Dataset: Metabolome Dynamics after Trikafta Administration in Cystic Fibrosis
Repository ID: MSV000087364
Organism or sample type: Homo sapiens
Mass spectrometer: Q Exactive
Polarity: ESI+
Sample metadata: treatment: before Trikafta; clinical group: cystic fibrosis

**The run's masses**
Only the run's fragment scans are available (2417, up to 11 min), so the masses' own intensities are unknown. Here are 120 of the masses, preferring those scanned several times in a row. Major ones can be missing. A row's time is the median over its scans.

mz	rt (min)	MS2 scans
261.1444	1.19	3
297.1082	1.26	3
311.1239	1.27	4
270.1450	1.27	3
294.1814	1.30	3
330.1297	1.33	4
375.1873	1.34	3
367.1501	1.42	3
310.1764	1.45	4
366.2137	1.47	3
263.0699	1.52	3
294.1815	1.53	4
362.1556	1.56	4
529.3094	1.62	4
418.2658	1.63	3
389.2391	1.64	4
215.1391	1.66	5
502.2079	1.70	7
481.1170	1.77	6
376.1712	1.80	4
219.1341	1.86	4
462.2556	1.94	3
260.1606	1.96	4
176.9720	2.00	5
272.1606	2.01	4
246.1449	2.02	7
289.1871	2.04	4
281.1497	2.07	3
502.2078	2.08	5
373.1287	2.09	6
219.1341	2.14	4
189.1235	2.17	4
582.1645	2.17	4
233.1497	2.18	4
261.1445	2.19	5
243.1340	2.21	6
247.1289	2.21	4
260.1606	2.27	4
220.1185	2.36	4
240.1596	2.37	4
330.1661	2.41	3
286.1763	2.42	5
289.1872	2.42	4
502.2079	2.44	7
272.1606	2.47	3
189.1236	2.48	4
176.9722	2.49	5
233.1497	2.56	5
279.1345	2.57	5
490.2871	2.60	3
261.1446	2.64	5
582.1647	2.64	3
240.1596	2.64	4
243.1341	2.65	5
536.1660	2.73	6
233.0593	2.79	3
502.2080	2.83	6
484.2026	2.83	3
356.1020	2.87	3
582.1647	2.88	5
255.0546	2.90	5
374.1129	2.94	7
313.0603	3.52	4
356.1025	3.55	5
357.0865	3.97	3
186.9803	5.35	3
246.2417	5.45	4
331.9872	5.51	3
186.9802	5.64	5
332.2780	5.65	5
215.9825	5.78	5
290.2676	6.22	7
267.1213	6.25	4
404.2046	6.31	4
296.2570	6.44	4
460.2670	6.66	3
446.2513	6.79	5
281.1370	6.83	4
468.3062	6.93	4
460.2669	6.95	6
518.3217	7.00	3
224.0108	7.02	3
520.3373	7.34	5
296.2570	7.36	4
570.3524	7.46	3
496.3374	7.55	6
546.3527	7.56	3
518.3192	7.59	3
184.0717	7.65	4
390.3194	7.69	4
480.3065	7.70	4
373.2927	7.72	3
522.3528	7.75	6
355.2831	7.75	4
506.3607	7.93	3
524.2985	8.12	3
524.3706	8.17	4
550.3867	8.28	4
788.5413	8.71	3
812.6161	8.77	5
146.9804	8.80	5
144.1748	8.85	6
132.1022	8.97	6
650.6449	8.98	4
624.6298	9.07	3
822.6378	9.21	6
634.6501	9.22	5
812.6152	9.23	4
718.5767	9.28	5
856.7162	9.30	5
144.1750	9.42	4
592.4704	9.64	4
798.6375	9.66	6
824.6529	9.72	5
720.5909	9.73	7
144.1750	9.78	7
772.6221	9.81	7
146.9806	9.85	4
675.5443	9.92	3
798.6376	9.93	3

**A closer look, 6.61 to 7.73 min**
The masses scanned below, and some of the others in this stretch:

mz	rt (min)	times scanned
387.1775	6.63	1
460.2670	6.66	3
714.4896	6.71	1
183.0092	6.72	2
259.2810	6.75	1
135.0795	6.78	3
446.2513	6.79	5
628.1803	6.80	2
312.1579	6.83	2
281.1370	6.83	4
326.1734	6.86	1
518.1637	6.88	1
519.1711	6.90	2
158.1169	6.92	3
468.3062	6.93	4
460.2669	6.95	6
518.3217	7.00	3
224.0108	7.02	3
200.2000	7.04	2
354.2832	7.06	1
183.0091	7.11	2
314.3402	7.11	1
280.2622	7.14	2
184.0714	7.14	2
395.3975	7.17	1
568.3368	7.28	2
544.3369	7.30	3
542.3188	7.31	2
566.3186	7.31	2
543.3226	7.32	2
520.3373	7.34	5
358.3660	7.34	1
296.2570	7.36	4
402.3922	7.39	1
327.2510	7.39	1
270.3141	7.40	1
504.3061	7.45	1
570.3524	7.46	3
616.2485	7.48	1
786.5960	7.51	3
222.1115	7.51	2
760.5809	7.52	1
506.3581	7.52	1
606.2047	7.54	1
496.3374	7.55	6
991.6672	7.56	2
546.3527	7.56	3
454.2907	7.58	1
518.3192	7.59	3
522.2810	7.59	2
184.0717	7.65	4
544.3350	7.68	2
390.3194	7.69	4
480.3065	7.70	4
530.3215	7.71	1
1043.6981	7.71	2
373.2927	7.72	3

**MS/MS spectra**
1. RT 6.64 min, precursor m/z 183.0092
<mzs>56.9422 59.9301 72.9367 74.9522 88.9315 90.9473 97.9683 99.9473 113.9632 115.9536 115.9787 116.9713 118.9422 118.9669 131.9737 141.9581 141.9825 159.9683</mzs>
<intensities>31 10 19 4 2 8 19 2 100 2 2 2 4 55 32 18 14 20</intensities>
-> Likely inorganic or metal-containing ion. Confidence 0.80.

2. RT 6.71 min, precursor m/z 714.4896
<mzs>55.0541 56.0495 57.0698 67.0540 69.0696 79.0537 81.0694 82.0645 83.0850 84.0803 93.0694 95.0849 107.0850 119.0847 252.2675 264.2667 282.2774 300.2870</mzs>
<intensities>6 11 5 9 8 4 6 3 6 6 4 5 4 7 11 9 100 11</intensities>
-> By mass alone: 84.0803 C5H10N+, 83.0850 C6H11+, 69.0696 C5H9+, 67.0540 C5H7+, 56.0495 C3H6N+, 55.0541 C4H7+. No formula scored well. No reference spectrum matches.

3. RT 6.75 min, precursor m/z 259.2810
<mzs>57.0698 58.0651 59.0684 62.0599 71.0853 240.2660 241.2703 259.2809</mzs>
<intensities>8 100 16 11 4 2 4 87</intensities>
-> By mass alone: 58.0651 C3H8N+, 57.0698 C4H9+. No formula scored well. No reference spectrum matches.

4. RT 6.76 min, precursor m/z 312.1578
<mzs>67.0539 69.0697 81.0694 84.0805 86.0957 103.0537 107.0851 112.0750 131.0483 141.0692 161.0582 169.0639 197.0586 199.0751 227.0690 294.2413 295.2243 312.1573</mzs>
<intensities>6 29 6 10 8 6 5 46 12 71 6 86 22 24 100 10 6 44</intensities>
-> [M+H]+ of C19H21NO3, probably Piperettine, O=C(C=CC=CC=Cc1ccc2c(c1)OCO2)N1CCCCC1. Confidence 0.70. Class: Benzodioxoles.
Structure candidates for C19H21NO3 [M+H]+, most likely first:
- Piperettine, O=C(C=CC=CC=Cc1ccc2c(c1)OCO2)N1CCCCC1, p=0.70
- other, p=0.30
Assigned peaks:
- 67.0539 C5H7+
- 69.0697 C5H9+
- 81.0694 C6H9+
- 84.0805 C5H10N+ tetrahydropyridinium (piperidine type)
- 86.0957 C5H12N+ from *N1CCCCC1
- 103.0537 C8H7+
- 107.0851 C8H11+
- 112.0750 C6H10NO+ from *C(=O)N1CCCCC1
- 131.0483 C9H7O+
- 141.0692 C11H9+
- 169.0639 C12H9O+
- 197.0586 C13H9O2+
- 199.0751 C13H11O2+ from *C=CC=CC=Cc1ccc2c(c1)OCO2
- 227.0690 C14H11O3+ from *C(=O)C=CC=CC=Cc1ccc2c(c1)OCO2
- 312.1573 C19H22NO3+ precursor

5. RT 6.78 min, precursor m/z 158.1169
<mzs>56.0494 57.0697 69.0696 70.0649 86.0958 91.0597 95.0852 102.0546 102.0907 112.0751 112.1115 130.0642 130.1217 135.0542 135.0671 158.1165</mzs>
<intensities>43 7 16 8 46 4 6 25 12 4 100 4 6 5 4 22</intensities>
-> C8H16NO2+; most likely C8H15NO2 as [M+H]+. No structure assigned. Confidence 0.86.
Structure candidates for C8H15NO2 [M+H]+, most likely first:
- 2-(ethenylamino)-4-methylpentanoic acid, C=CNC(CC(C)C)C(=O)O, p=0.13
- 2-methyl-4-(2-methylpropyl)-1,3-oxazolidin-5-one, CC(C)CC1NC(C)OC1=O, p=0.04
- other, p=0.83
Assigned peaks:
- 56.0494 C3H6N+
- 57.0697 C4H9+
- 69.0696 C5H9+ (loss of C3H7NO2)
- 70.0649 C4H8N+ (loss of C4H8O2)
- 86.0958 C5H12N+ (loss of C3H4O2)
- 95.0852 C7H11+ (loss of CH5NO2)
- 102.0546 C4H8NO2+ (loss of C4H8)
- 102.0907 C5H12NO+ (loss of C3H4O)
- 112.0751 C6H10NO+ (loss of C2H6O)
- 112.1115 C7H14N+ (loss of CH2O2)
- 130.1217 C7H16NO+ (loss of CO)
- 158.1165 C8H16NO2+ precursor

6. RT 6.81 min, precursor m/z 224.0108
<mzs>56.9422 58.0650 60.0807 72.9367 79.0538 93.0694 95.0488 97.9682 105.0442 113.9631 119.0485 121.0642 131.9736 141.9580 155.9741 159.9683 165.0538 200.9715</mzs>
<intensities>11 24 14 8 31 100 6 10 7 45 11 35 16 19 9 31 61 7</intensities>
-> No formula scored well. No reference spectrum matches.

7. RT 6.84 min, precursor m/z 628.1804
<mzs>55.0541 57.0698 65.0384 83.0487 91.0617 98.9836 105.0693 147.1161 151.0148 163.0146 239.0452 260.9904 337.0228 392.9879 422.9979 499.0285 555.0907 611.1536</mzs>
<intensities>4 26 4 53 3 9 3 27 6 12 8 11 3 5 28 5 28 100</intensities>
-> Mass differences fit NH3 to 611.1536. By mass alone: 57.0698 C4H9+. Formula candidates: C20H35N3NaO18+ 0.17. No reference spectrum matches.

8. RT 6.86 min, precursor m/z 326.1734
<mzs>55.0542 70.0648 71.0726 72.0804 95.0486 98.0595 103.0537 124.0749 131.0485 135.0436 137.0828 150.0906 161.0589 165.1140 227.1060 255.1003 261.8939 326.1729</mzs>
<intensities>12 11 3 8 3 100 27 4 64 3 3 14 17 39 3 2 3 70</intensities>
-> [M+H]+ of C20H23NO3, probably O=C(C=CC=CCCC=Cc1ccc2c(c1)OCO2)N1CCCC1. Confidence 0.71. Class: Benzodioxoles.
Structure candidates for C20H23NO3 [M+H]+, most likely first:
- O=C(C=CC=CCCC=Cc1ccc2c(c1)OCO2)N1CCCC1, p=0.71
- other, p=0.29
Assigned peaks:
- 55.0542 C4H7+
- 70.0648 C4H8N+ pyrrolinium (proline/pyrrolidine immonium)
- 72.0804 C4H10N+ from *N1CCCC1
- 98.0595 C5H8NO+ from *C(=O)N1CCCC1
- 103.0537 C8H7+
- 124.0749 C7H10NO+ from *C=CC(=O)N1CCCC1
- 131.0485 C9H7O+
- 150.0906 C9H12NO+ from *C=CC=CC(=O)N1CCCC1
- 161.0589 C10H9O2+ from *CC=Cc1ccc2c(c1)OCO2
- 326.1729 C20H24NO3+ precursor

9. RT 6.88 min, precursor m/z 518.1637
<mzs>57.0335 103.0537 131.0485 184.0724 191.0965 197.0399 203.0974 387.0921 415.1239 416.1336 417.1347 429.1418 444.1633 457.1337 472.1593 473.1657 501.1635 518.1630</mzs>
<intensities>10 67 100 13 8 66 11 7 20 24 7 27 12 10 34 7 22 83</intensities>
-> Mass differences fit CH2O2 to 472.1593, C2H2O3 to 444.1633. By mass alone: 57.0335 C3H5O+. Formula candidates: C29H28NO6S+ 0.19. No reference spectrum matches.

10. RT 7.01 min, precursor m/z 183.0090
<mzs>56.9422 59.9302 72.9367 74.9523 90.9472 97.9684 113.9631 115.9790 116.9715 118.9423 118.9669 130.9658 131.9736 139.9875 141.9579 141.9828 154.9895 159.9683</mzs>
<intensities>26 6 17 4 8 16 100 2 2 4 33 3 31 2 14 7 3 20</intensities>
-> Likely inorganic or metal-containing ion. Confidence 0.80.

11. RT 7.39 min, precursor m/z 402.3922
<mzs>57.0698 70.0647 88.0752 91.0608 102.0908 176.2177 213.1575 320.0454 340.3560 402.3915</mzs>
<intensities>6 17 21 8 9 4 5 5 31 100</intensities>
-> Tentatively 2-[2-(2-hydroxyethoxy)ethyl-octadecylamino]ethanol, CCCCCCCCCCCCCCCCCCN(CCO)CCOCCO or a related isomer (C24H51NO3, [M+H]+). Confidence 0.62. Class: Organonitrogen compounds.
Assigned peaks:
- 57.0698 C4H9+
- 70.0647 C4H8N+
- 88.0752 C4H10NO+
- 102.0908 C5H12NO+
- 340.3560 C22H46NO+ (loss of C2H6O2)
- 402.3915 C24H52NO3+ precursor

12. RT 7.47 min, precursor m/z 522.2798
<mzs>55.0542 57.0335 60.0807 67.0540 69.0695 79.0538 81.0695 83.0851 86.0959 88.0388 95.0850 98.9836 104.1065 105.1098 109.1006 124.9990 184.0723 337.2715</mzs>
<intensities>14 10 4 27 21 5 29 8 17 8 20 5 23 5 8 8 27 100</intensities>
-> Tentatively the lipid LPS 18:2 (C24H44NO9P, [M+H]+). Confidence 0.52.
Assigned peaks:
- 55.0542 C4H7+
- 57.0335 C3H5O+
- 60.0807 C3H10N+
- 67.0540 C5H7+
- 69.0695 C5H9+
- 79.0538 C6H7+
- 81.0695 C6H9+
- 83.0851 C6H11+
- 86.0959 C5H12N+
- 88.0388 C3H6NO2+
- 95.0850 C7H11+
- 98.9836 H4O4P+
- 104.1065 C5H14NO+
- 109.1006 C8H13+
- 124.9990 C2H6O4P+
- 184.0723 C5H15NO4P+
- 337.2715 C21H37O3+

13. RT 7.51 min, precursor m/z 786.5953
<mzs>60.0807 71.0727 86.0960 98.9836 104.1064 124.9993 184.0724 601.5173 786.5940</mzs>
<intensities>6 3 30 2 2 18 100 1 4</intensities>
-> Ion formula C44H85NO8P+; adduct and structure open. Confidence 1.00. Class: Glycerophospholipids.
Assigned peaks:
- 60.0807 C3H10N+
- 86.0960 C5H12N+
- 124.9993 C2H6O4P+
- 184.0724 C5H15NO4P+
- 786.5940 C44H85NO8P+ precursor

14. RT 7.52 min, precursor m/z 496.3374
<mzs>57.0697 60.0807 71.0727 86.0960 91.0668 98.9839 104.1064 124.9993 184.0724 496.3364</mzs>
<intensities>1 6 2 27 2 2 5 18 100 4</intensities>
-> LPC 16:0, C24H50NO7P, [M+H]+; lysophosphatidylcholine by its class-specific fragments. Branching and the place of the chain on the backbone are not determined.
Assigned peaks:
- 60.0807 C3H10N+
- 86.0960 C5H12N+
- 104.1064 C5H14NO+
- 124.9993 C2H6O4P+
- 184.0724 C5H15NO4P+
- 496.3364 C24H51NO7P+ precursor

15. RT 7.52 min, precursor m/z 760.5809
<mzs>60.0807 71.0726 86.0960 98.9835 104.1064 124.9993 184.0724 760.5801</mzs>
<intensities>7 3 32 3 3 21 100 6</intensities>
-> Level 3: PC 34:1 | C42H82NO8P | [M+H]+. Only the total of carbons and double bonds is known.
Assigned peaks:
- 60.0807 C3H10N+
- 86.0960 C5H12N+
- 124.9993 C2H6O4P+
- 184.0724 C5H15NO4P+
- 760.5801 C42H83NO8P+ precursor

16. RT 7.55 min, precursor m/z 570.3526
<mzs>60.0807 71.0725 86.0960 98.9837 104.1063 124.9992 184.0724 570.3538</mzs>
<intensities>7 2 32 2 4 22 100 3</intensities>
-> LPC 22:5, C30H52NO7P, [M+H]+; lysophosphatidylcholine by its class-specific fragments.
Assigned peaks:
- 60.0807 C3H10N+
- 86.0960 C5H12N+
- 124.9992 C2H6O4P+
- 184.0724 C5H15NO4P+
- 570.3538 C30H53NO7P+ precursor

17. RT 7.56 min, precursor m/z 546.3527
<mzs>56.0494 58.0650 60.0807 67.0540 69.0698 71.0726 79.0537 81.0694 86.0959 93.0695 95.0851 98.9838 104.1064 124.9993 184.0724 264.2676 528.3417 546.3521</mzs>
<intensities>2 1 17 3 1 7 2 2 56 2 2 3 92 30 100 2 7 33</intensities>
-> LPC 20:3, C28H52NO7P, [M+H]+; lysophosphatidylcholine by its class-specific fragments.
Assigned peaks:
- 60.0807 C3H10N+
- 86.0959 C5H12N+
- 104.1064 C5H14NO+
- 124.9993 C2H6O4P+
- 184.0724 C5H15NO4P+
- 528.3417 C28H51NO6P+ (loss of H2O)
- 546.3521 C28H53NO7P+ precursor

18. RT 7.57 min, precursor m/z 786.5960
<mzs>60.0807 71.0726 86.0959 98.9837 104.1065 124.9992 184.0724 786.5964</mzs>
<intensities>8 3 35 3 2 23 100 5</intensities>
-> phosphatidylcholine; PC 36:2; C44H84NO8P; [M+H]+.
Assigned peaks:
- 60.0807 C3H10N+
- 86.0959 C5H12N+
- 124.9992 C2H6O4P+
- 184.0724 C5H15NO4P+
- 786.5964 C44H85NO8P+ precursor

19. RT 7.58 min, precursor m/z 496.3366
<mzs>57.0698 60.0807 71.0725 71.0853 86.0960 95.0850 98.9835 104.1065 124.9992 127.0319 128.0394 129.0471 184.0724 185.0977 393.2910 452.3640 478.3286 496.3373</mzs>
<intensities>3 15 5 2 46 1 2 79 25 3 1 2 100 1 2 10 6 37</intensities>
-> C24H51NO7P, seen as [M]+: LPC 16:0. Belongs to lysophosphatidylcholine.
Assigned peaks:
- 57.0698 C4H9+
- 60.0807 C3H10N+
- 71.0853 C5H11+
- 86.0960 C5H12N+
- 95.0850 C7H11+
- 98.9835 H4O4P+
- 104.1065 C5H14NO+
- 124.9992 C2H6O4P+
- 184.0724 C5H15NO4P+
- 478.3286 C24H49NO6P+ (loss of H2O)
- 496.3373 C24H51NO7P+ precursor

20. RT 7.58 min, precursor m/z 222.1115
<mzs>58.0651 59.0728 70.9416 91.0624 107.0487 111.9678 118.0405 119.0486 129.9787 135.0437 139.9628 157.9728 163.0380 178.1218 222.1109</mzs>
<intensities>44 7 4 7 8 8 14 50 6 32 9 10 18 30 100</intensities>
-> Ion formula C12H16NO3+; adduct and structure open. Confidence 1.00.
Assigned peaks:
- 58.0651 C3H8N+
- 107.0487 C7H7O+
- 119.0486 C8H7O+
- 135.0437 C8H7O2+ (loss of C4H9NO)
- 163.0380 C9H7O3+ (loss of C3H9N)
- 178.1218 C11H16NO+ (loss of CO2)
- 222.1109 C12H16NO3+ precursor

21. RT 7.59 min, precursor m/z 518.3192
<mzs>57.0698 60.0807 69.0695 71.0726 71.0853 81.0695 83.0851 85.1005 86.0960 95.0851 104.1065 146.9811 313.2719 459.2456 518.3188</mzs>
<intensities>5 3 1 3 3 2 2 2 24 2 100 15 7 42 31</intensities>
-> Appears at about the same time as scan 14, and the two masses fit one molecule, C24H50NO7P, as [M+H]+ there and [M+Na]+ here. Lipid LPC 16:0 (C24H50NO7P, [M+Na]+), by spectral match. Class: lysophosphatidylcholine.
Assigned peaks:
- 57.0698 C4H9+
- 60.0807 C3H10N+
- 71.0853 C5H11+
- 86.0960 C5H12N+
- 95.0851 C7H11+
- 104.1065 C5H14NO+
- 146.9811 C2H5NaO4P+
- 313.2719 C19H37O3+
- 459.2456 C21H41NaO7P+ (loss of C3H9N)
- 518.3188 C24H50NNaO7P+ precursor

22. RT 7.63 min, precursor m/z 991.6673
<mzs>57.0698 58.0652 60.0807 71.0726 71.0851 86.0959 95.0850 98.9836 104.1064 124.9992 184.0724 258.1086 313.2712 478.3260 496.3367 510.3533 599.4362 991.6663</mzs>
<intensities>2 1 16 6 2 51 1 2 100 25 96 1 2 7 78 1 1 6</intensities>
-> Appears at about the same time as scan 14, and together they fit one molecule, C24H50NO7P, as [M+H]+ there and [2M+H]+ here. That would make the ion C48H101N2O14P2+.
Assigned peaks:
- 60.0807 C3H10N+
- 86.0959 C5H12N+
- 104.1064 C5H14NO+
- 184.0724 C5H15NO4P+
- 991.6663 C48H101N2O14P2+ precursor

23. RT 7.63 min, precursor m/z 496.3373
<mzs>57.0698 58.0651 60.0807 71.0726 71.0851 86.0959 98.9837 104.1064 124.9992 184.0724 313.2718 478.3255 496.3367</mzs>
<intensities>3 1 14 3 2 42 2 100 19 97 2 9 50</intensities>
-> Level 3: LPC 16:0 | C24H50NO7P | [M+H]+.
Assigned peaks:
- 60.0807 C3H10N+
- 86.0959 C5H12N+
- 104.1064 C5H14NO+
- 124.9992 C2H6O4P+
- 184.0724 C5H15NO4P+
- 478.3255 C24H49NO6P+ (loss of H2O)
- 496.3367 C24H51NO7P+ precursor

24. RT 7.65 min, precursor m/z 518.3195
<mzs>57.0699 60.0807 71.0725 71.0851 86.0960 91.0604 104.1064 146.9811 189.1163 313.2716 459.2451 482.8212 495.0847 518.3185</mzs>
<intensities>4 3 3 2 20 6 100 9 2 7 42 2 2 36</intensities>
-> Elutes with scan 14, and together they fit one molecule, C24H50NO7P, as [M+H]+ there and [M+Na]+ here. LPC 16:0, C24H50NO7P, [M+Na]+ (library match). Class: lysophosphatidylcholine.
Assigned peaks:
- 57.0699 C4H9+
- 60.0807 C3H10N+
- 71.0851 C5H11+
- 86.0960 C5H12N+
- 104.1064 C5H14NO+
- 146.9811 C2H5NaO4P+
- 313.2716 C19H37O3+
- 459.2451 C21H41NaO7P+ (loss of C3H9N)
- 518.3185 C24H50NNaO7P+ precursor

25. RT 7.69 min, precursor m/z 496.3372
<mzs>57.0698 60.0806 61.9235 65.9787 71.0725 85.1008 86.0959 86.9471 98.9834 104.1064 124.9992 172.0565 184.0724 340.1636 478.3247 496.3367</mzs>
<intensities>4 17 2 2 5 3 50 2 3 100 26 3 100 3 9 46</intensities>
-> [M+H]+ of LPC 16:0, C24H50NO7P (rule-based lipid annotation).
Assigned peaks:
- 60.0806 C3H10N+
- 86.0959 C5H12N+
- 104.1064 C5H14NO+
- 124.9992 C2H6O4P+
- 184.0724 C5H15NO4P+
- 496.3367 C24H51NO7P+ precursor

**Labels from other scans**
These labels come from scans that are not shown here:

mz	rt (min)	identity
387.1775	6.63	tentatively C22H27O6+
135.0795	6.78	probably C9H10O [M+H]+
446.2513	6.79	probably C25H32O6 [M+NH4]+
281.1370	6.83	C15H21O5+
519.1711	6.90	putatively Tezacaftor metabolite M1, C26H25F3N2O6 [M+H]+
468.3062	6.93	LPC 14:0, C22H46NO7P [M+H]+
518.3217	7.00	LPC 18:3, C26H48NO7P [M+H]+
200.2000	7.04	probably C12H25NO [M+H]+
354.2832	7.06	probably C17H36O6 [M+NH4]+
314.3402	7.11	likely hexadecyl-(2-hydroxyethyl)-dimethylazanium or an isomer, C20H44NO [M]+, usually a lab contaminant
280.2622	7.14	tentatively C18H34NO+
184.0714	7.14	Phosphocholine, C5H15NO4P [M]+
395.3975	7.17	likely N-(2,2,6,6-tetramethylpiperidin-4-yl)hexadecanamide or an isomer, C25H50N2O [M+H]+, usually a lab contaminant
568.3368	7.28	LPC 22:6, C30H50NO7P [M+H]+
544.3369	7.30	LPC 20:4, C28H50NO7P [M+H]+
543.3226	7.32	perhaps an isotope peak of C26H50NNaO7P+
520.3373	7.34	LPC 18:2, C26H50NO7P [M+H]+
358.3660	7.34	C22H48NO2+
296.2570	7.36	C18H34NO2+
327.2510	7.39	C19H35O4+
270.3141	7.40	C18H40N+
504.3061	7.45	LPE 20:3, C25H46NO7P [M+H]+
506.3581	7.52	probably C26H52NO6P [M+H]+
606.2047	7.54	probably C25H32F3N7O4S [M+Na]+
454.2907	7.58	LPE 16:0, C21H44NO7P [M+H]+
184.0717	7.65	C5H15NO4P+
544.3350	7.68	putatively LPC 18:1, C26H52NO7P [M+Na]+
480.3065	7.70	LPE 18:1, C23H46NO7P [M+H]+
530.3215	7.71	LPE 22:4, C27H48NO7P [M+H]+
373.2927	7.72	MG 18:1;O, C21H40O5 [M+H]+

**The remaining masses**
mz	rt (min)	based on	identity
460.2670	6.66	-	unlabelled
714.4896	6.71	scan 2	unlabelled
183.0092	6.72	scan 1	probably an inorganic or metal-containing ion
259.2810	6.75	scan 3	unlabelled
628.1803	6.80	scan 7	unlabelled
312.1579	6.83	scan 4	likely Piperettine, C19H21NO3 [M+H]+
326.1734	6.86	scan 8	likely O=C(C=CC=CCCC=Cc1ccc2c(c1)OCO2)N1CCCC1, C20H23NO3 [M+H]+
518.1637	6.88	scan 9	unlabelled
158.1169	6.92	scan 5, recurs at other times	probably C8H15NO2 [M+H]+ (perhaps background, or a peak's tail)
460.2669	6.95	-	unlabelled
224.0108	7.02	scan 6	unlabelled
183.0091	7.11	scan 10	probably an inorganic or metal-containing ion
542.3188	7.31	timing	probably [M+Na]+ of the molecule that gives 520.3373 (LPC 18:2)
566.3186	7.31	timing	probably [M+Na]+ of the molecule that gives 544.3369 (LPC 20:4)
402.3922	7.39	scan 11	tentatively 2-[2-(2-hydroxyethoxy)ethyl-octadecylamino]ethanol or an isomer, C24H51NO3 [M+H]+, usually a lab contaminant
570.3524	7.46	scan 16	LPC 22:5, C30H52NO7P [M+H]+
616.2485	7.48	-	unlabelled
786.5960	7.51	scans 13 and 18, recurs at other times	PC 36:2, C44H84NO8P [M+H]+ (perhaps background, or a peak's tail)
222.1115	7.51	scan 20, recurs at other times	C12H16NO3+ (perhaps background, or a peak's tail)
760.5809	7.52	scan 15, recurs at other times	PC 34:1, C42H82NO8P [M+H]+ (perhaps background, or a peak's tail)
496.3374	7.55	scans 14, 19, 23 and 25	LPC 16:0, C24H50NO7P [M+H]+
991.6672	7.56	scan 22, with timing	probably [2M+H]+ of the molecule that gives 496.3374 (LPC 16:0)
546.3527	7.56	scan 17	LPC 20:3, C28H52NO7P [M+H]+
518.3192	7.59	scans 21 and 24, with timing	probably [M+Na]+ of the molecule that gives 496.3374 (LPC 16:0)
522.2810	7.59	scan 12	tentatively LPS 18:2, C24H44NO9P [M+H]+
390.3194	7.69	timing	probably [M+NH4]+ of the molecule that gives 373.2927 (MG 18:1;O)
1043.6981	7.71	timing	probably [2M+H]+ of the molecule that gives 544.3350 (putatively LPC 18:1)

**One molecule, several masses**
- At 7.30 min, 2 masses probably come from one molecule, LPC 20:4 (C28H50NO7P): 544.3369 [M+H]+ and 566.3186 [M+Na]+.
- At 7.34 min, 2 masses probably come from one molecule, LPC 18:2 (C26H50NO7P): 520.3373 [M+H]+ and 542.3188 [M+Na]+.
- At 7.55 min, 3 masses probably come from one molecule, LPC 16:0 (C24H50NO7P): 496.3374 [M+H]+, 518.3192 [M+Na]+ and 991.6672 [2M+H]+.
- At 7.68 min, 2 masses probably come from one molecule, putatively LPC 18:1 (C26H52NO7P): 544.3350 [M+Na]+ and 1043.6981 [2M+H]+.
- At 7.72 min, 2 masses probably come from one molecule, MG 18:1;O (C21H40O5): 373.2927 [M+H]+ and 390.3194 [M+NH4]+.